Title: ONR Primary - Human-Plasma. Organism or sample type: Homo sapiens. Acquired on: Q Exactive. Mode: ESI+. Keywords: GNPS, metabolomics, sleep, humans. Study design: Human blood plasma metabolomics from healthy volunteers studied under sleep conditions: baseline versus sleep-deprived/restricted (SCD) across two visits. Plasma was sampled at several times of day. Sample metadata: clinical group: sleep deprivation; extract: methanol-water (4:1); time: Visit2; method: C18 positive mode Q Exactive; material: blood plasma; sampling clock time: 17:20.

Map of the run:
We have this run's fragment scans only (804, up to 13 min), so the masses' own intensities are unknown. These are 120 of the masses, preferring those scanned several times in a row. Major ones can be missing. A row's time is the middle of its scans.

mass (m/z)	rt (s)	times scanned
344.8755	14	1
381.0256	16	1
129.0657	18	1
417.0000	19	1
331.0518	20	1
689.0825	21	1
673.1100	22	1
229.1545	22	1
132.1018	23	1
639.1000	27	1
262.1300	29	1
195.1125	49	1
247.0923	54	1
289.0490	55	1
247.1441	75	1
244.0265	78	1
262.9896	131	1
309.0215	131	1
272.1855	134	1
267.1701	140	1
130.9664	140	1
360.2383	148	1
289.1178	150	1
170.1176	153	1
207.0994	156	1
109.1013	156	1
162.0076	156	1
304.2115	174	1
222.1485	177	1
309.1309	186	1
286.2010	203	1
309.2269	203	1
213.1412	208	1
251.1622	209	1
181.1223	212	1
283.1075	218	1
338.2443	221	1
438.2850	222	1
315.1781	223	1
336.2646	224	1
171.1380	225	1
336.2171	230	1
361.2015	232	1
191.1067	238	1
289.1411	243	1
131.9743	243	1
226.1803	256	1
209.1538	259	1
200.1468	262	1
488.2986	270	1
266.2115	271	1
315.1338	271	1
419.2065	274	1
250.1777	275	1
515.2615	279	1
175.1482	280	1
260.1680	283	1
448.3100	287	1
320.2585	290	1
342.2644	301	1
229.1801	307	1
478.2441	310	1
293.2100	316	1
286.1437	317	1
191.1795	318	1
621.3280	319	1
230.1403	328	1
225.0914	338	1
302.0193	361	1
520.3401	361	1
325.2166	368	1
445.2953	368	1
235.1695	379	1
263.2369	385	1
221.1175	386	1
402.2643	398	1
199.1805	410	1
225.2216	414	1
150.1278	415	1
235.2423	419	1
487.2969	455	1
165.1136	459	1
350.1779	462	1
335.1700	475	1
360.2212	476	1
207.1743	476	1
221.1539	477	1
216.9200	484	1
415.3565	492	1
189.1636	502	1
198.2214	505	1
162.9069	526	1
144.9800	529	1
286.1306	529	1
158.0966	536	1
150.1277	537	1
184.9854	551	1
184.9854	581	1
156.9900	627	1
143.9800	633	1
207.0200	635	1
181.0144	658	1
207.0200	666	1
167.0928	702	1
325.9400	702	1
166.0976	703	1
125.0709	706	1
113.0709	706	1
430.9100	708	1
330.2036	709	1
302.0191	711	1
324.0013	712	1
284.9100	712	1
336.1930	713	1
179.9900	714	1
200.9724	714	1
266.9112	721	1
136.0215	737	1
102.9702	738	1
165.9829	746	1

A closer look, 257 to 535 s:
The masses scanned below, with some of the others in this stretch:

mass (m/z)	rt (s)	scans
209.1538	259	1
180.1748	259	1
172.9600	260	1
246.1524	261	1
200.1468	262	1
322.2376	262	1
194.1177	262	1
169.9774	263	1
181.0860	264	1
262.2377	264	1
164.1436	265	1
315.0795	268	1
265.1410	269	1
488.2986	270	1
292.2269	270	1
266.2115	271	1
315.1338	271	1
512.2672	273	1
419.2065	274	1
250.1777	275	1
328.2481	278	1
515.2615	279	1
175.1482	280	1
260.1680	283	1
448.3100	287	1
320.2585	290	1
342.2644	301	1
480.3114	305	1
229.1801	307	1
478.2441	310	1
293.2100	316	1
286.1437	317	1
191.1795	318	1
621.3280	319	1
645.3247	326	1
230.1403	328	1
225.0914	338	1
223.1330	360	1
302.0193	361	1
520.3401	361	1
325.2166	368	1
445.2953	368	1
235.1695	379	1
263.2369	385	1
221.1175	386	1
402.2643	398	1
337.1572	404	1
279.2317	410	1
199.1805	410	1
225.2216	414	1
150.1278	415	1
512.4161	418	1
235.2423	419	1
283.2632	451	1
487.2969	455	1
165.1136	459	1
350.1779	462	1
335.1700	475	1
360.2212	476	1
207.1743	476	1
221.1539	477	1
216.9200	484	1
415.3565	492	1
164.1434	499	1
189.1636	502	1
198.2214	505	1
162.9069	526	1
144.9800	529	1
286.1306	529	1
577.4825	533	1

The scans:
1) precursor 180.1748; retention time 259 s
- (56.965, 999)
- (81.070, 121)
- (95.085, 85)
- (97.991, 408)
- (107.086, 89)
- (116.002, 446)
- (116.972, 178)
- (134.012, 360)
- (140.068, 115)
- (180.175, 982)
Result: Ion formula C12H22N+; adduct and structure open. Possibly formed in the source. Much of the strong signal is not assigned to this ion.

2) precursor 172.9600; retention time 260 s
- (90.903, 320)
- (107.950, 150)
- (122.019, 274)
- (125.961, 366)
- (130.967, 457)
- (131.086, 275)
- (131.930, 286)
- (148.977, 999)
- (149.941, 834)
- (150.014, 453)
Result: Reads as inorganic or metal-containing ion.

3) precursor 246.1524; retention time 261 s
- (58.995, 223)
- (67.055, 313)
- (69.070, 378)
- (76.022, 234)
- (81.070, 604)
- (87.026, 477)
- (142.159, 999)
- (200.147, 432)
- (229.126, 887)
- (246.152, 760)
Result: Likely 2-octyl-1,3-thiazolidine-4-carboxylic acid, CCCCCCCCC1NC(C(=O)O)CS1 (C12H23NO2S, [M+H]+).
Peak assignments:
- 246.152 precursor
- 229.126 C12H21O2S+ (NH3 lost)
- 200.147 C11H22NS+ (CH2O2 lost)
- 142.159 C9H20N+
- 87.026 C4H7S+
- 81.070 C6H9+
- 76.022 C2H6NS+
- 69.070 C5H9+
- 67.055 C5H7+
- 58.995 C2H3S+
Candidates for C12H23NO2S [M+H]+, with the chance of each:
- 0.70 2-octyl-1,3-thiazolidine-4-carboxylic acid, CCCCCCCCC1NC(C(=O)O)CS1
- 0.30 none of these

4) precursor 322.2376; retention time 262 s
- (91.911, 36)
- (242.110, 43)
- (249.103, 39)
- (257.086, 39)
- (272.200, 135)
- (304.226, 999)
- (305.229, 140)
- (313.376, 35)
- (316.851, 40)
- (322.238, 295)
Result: Ion formula C19H32NO3+; adduct and structure open. A better scan would help confirm this.
Peak assignments:
- 322.238 precursor
- 304.226 C19H30NO2+ (H2O lost)
- 272.200 C18H26NO+
Candidates for C19H31NO3 [M+H]+, with the chance of each:
- 0.16 CCCCCCCCC1CCC(O)c2[nH]c(C)c(OC)c(=O)c21
- 0.04 CCCCCCCCC1CCCc2[nH]c(CO)c(OC)c(=O)c21
- 0.80 none of these

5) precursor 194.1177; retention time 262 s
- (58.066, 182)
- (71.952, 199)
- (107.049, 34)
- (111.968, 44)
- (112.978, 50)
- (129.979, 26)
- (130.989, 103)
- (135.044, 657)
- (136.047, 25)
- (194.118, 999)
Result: C11H16NO2+; most likely C11H16NO2 as [M]+. No structure assigned.
Peak assignments:
- 194.118 precursor
- 135.044 C8H7O2+ (C3H9N lost)
- 107.049 C7H7O+ (C4H9NO lost)
- 58.066 C3H8N+
Candidates for C11H16NO2 [M]+, with the chance of each:
- 0.48 (4-carboxyphenyl)methyl-trimethylazanium, C[N+](C)(C)Cc1ccc(C(=O)O)cc1
- 0.03 (3-carboxyphenyl)methyl-trimethylazanium, C[N+](C)(C)Cc1cccc(C(=O)O)c1
- 0.49 none of these

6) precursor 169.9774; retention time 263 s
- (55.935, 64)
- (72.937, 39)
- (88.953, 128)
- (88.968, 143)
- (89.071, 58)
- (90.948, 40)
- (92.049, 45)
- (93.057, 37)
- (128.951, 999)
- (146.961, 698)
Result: Reads as inorganic or metal-containing ion.

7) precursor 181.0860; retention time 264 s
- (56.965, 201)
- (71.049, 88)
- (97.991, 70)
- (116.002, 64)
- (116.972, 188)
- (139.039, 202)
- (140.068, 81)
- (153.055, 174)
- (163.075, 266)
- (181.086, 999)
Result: C10H13O3+; most likely C10H12O3 as [M+H]+. No structure assigned.
Peak assignments:
- 181.086 precursor
- 163.075 C10H11O2+ (H2O lost)
- 153.055 C8H9O3+ (C2H4 lost)
- 139.039 C7H7O3+ (C3H6 lost)
- 71.049 C4H7O+
Candidates for C10H12O3 [M+H]+, with the chance of each:
- 0.10 1-(2,4-Dihydroxyphenyl)-1-butanone, CCCC(=O)c1ccc(O)cc1O
- 0.90 none of these

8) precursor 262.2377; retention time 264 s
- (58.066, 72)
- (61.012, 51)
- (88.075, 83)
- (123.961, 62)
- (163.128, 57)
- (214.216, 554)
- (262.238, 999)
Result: Tentatively N,N-bis(2-hydroxyethyl)decan-1-amine oxide, CCCCCCCCCC[N+]([O-])(CCO)CCO or a related isomer (C14H31NO3, [M+H]+).
Peak assignments:
- 262.238 precursor
- 214.216 C13H28NO+ (CH4O2 lost)
- 88.075 C4H10NO+
- 58.066 C3H8N+

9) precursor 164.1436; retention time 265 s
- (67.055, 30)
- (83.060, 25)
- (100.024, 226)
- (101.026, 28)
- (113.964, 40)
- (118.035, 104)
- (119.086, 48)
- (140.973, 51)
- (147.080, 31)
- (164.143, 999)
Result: Best ion formula, uncertain: C11H18N+. Another ion of the same compound would help confirm this.

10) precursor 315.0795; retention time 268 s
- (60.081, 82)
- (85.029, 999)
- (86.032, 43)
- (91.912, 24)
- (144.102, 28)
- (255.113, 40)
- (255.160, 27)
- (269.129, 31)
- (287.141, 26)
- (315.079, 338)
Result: Best ion formula, uncertain: C16H15N2O3S+. A better scan would help confirm this.
Peak assignments:
- 315.079 precursor
- 255.113 C15H15N2O2+ (COS lost)
- 85.029 C4H5O2+

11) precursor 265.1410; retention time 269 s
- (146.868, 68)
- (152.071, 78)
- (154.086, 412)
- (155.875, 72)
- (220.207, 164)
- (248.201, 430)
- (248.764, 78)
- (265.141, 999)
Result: No confident formula. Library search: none.

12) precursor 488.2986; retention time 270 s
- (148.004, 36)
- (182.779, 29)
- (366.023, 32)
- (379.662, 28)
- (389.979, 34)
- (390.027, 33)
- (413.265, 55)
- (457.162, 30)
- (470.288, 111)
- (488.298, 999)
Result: Ion formula C26H43NNaO6+; adduct and structure open.
Peak assignments:
- 488.298 precursor
- 470.288 C26H41NNaO5+ (H2O lost)
- 413.265 C24H38NaO4+ (C2H5NO2 lost)
Candidates for C26H43NO6 [M+Na]+, with the chance of each:
- 0.09 CC(CCC(=O)NCC(=O)O)C1CCC2C3CC(O)C4CC(O)CCC4(C)C3CC(O)C12C
- 0.05 glycohyocholic acid, CC(CCC(=O)NCC(=O)O)C1CCC2C3C(O)C(O)C4CC(O)CCC4(C)C3CCC12C
- 0.03 CC(CCC(=O)NCC(=O)O)C1CCC2C3(O)CCC4CC(O)CCC4(C)C3CC(O)C12C
- 0.83 none of these

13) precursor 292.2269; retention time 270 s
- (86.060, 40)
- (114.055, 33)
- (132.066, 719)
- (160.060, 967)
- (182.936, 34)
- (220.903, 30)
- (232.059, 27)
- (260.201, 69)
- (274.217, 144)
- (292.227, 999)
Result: Best ion formula, uncertain: C18H30NO2+. Much of the strong signal is not assigned to this ion.

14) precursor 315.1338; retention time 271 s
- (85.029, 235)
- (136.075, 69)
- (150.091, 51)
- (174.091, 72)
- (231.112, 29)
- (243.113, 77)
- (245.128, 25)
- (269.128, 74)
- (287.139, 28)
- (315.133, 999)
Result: Ion formula C17H19N2O4+; adduct and structure open. A better scan would help confirm this.
Peak assignments:
- 315.133 precursor
- 287.139 C16H19N2O3+ (CO lost)
- 269.128 C16H17N2O2+ (CH2O2 lost)
- 245.128 C14H17N2O2+ (C3H2O2 lost)
- 243.113 C14H15N2O2+ (C3H4O2 lost)
- 231.112 C13H15N2O2+ (C4H4O2 lost)
- 174.091 C11H12NO+
- 150.091 C9H12NO+
- 136.075 C8H10NO+
- 85.029 C4H5O2+

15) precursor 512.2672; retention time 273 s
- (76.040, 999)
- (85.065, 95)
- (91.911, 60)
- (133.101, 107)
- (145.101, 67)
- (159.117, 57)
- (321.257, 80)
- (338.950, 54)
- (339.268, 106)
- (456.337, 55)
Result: Best ion formula, uncertain: C26H42NO7S+.
Peak assignments:
- 339.268 C24H35O+
- 321.257 C24H33+
- 159.117 C12H15+
- 145.101 C11H13+
- 133.101 C10H13+
- 85.065 C5H9O+
- 76.040 C2H6NO2+
Candidates, with the chance of each:
- 0.13 CC(CCC(=O)NCC(=O)O)C1CCC2C3CC=C4CC(OS(=O)(=O)O)CCC4(C)C3CCC12C as [M+H]+
- 0.07 CC(CCC(=O)NCC(=O)O)C1CCC2C3C(O)CC4CC(OS(=O)(=O)O)CCC4(C)C3CCC12C as [M+H-H2O]+
- 0.80 none of these

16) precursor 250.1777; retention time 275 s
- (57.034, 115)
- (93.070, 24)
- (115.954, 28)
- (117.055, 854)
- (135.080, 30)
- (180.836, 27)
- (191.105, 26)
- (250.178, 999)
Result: Ion formula C13H25NNaO2+; adduct and structure open. Another ion of the same compound would help confirm this.
Peak assignments:
- 250.178 precursor
- 57.034 C3H5O+

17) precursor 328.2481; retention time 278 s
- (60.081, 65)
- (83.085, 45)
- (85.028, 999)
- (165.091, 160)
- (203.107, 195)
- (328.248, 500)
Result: Ion formula C18H34NO4+; adduct and structure open.
Peak assignments:
- 328.248 precursor
- 165.091 C10H13O2+
- 85.028 C4H5O2+
- 83.085 C6H11+
- 60.081 C3H10N+

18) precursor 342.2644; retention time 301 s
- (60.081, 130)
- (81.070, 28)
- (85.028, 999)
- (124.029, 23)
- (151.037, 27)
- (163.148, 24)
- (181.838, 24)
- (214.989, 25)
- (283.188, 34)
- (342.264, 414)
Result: Ion formula C19H36NO4+; adduct and structure open. Class: Fatty Acyls.
Peak assignments:
- 342.264 precursor
- 85.028 C4H5O2+
- 60.081 C3H10N+

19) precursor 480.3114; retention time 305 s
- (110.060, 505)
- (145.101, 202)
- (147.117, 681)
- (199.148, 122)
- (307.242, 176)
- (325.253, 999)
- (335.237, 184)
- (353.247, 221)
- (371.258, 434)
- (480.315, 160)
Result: Best ion formula, uncertain: C30H42NO4+.
Peak assignments:
- 480.315 precursor
- 371.258 C24H35O3+
- 353.247 C24H33O2+
- 335.237 C24H31O+
- 325.253 C23H33O+
- 307.242 C23H31+
- 199.148 C15H19+
- 147.117 C11H15+
- 145.101 C11H13+
- 110.060 C6H8NO+

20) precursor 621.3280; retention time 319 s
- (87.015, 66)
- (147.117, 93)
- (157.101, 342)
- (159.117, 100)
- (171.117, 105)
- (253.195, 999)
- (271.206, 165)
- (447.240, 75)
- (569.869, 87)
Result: Ion formula C33H49O11+; adduct and structure open.
Peak assignments:
- 271.206 C19H27O+
- 253.195 C19H25+
- 171.117 C13H15+
- 159.117 C12H15+
- 157.101 C12H13+
- 147.117 C11H15+

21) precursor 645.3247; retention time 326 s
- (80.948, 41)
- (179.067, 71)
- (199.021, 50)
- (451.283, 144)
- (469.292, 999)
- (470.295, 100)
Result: C33H50NaO11+; most likely C33H50O11 as [M+Na]+. No structure assigned.
Peak assignments:
- 469.292 C27H42NaO5+
- 199.021 C6H8NaO6+
- 179.067 C8H12NaO3+

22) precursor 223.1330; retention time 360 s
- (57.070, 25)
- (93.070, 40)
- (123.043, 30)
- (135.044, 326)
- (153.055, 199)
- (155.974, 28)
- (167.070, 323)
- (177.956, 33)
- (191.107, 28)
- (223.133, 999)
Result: Ion formula C13H19O3+; adduct and structure open.
Peak assignments:
- 223.133 precursor
- 191.107 C12H15O2+ (CH4O lost)
- 167.070 C9H11O3+ (C4H8 lost)
- 153.055 C8H9O3+ (C5H10 lost)
- 135.044 C8H7O2+ (C5H12O lost)
- 123.043 C7H7O2+
- 93.070 C7H9+
- 57.070 C4H9+

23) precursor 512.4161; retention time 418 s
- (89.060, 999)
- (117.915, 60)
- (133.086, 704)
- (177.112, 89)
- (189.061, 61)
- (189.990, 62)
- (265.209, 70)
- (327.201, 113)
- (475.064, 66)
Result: C26H58NO8+; most likely C26H54O8 as [M+NH4]+. No structure assigned. Class: Organooxygen compounds.
Peak assignments:
- 327.201 C14H31O8+
- 177.112 C8H17O4+
- 133.086 C6H13O3+
- 89.060 C4H9O2+

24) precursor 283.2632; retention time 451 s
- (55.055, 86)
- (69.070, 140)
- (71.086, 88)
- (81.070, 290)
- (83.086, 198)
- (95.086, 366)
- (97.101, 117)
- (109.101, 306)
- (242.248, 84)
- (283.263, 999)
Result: C18H35O2+; most likely C18H34O2 as [M+H]+. No structure assigned.
Peak assignments:
- 283.263 precursor
- 109.101 C8H13+
- 97.101 C7H13+
- 95.086 C7H11+
- 83.086 C6H11+
- 81.070 C6H9+
- 71.086 C5H11+
- 69.070 C5H9+
- 55.055 C4H7+

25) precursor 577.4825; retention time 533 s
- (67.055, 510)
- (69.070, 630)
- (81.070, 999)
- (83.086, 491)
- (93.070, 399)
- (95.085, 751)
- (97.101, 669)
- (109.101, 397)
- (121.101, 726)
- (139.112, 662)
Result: Ion formula C36H65O5+; adduct and structure open.
Peak assignments:
- 139.112 C9H15O+
- 121.101 C9H13+
- 109.101 C8H13+
- 97.101 C7H13+
- 95.085 C7H11+
- 93.070 C7H9+
- 83.086 C6H11+
- 81.070 C6H9+
- 69.070 C5H9+
- 67.055 C5H7+

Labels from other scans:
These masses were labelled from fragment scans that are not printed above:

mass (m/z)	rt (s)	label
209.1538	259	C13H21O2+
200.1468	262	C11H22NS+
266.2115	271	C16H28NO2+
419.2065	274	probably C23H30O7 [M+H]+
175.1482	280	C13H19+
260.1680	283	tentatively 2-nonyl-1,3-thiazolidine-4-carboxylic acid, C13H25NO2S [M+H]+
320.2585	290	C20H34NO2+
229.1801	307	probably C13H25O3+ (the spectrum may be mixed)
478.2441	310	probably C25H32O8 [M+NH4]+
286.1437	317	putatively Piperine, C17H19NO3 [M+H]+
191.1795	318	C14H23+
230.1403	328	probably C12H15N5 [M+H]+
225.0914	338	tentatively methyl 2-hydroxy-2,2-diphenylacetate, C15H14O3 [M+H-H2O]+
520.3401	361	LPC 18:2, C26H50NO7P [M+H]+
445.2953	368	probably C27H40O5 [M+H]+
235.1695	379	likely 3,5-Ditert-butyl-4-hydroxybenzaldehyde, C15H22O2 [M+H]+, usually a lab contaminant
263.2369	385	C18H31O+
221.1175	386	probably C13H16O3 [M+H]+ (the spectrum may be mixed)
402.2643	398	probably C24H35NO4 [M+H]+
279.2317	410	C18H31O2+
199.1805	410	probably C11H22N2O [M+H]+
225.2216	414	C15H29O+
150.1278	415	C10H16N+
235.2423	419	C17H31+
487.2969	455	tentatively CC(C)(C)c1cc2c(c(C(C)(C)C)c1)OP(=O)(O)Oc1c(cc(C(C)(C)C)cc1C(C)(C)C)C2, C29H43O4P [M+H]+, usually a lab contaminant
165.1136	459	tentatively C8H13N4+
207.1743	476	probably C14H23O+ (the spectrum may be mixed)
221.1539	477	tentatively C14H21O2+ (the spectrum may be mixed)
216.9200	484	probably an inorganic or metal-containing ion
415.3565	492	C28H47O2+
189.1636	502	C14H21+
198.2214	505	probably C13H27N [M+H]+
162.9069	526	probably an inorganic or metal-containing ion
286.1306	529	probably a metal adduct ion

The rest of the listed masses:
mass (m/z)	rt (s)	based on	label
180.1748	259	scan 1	probably C12H22N+ (the spectrum may be mixed)
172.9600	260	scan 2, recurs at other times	probably an inorganic or metal-containing ion (perhaps background, or a peak's tail)
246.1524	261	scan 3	likely 2-octyl-1,3-thiazolidine-4-carboxylic acid, C12H23NO2S [M+H]+
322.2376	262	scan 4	probably C19H32NO3+
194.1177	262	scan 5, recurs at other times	probably C11H16NO2 [M]+ (perhaps background, or a peak's tail)
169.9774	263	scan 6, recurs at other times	probably an inorganic or metal-containing ion (perhaps background, or a peak's tail)
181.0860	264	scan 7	probably C10H12O3 [M+H]+
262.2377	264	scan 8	tentatively N,N-bis(2-hydroxyethyl)decan-1-amine oxide or an isomer, C14H31NO3 [M+H]+, usually a lab contaminant
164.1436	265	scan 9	tentatively C11H18N+
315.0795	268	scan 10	tentatively C16H15N2O3S+
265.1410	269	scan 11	unknown
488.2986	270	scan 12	C26H43NNaO6+
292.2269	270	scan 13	tentatively C18H30NO2+ (the spectrum may be mixed)
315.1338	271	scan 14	probably C17H19N2O4+
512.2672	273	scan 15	tentatively C26H42NO7S+
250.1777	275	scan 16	probably C13H25NNaO2+
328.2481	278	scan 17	C18H34NO4+
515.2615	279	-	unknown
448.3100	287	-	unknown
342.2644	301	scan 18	C19H36NO4+
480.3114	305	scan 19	tentatively C30H42NO4+
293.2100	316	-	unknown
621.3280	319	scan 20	C33H49O11+
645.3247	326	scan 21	probably C33H50O11 [M+Na]+
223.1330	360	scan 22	C13H19O3+
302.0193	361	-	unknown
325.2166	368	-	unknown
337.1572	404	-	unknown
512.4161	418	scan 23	probably C26H54O8 [M+NH4]+
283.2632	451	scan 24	probably C18H34O2 [M+H]+
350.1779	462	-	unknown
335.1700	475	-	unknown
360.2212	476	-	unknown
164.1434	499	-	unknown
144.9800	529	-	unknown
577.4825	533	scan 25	C36H65O5+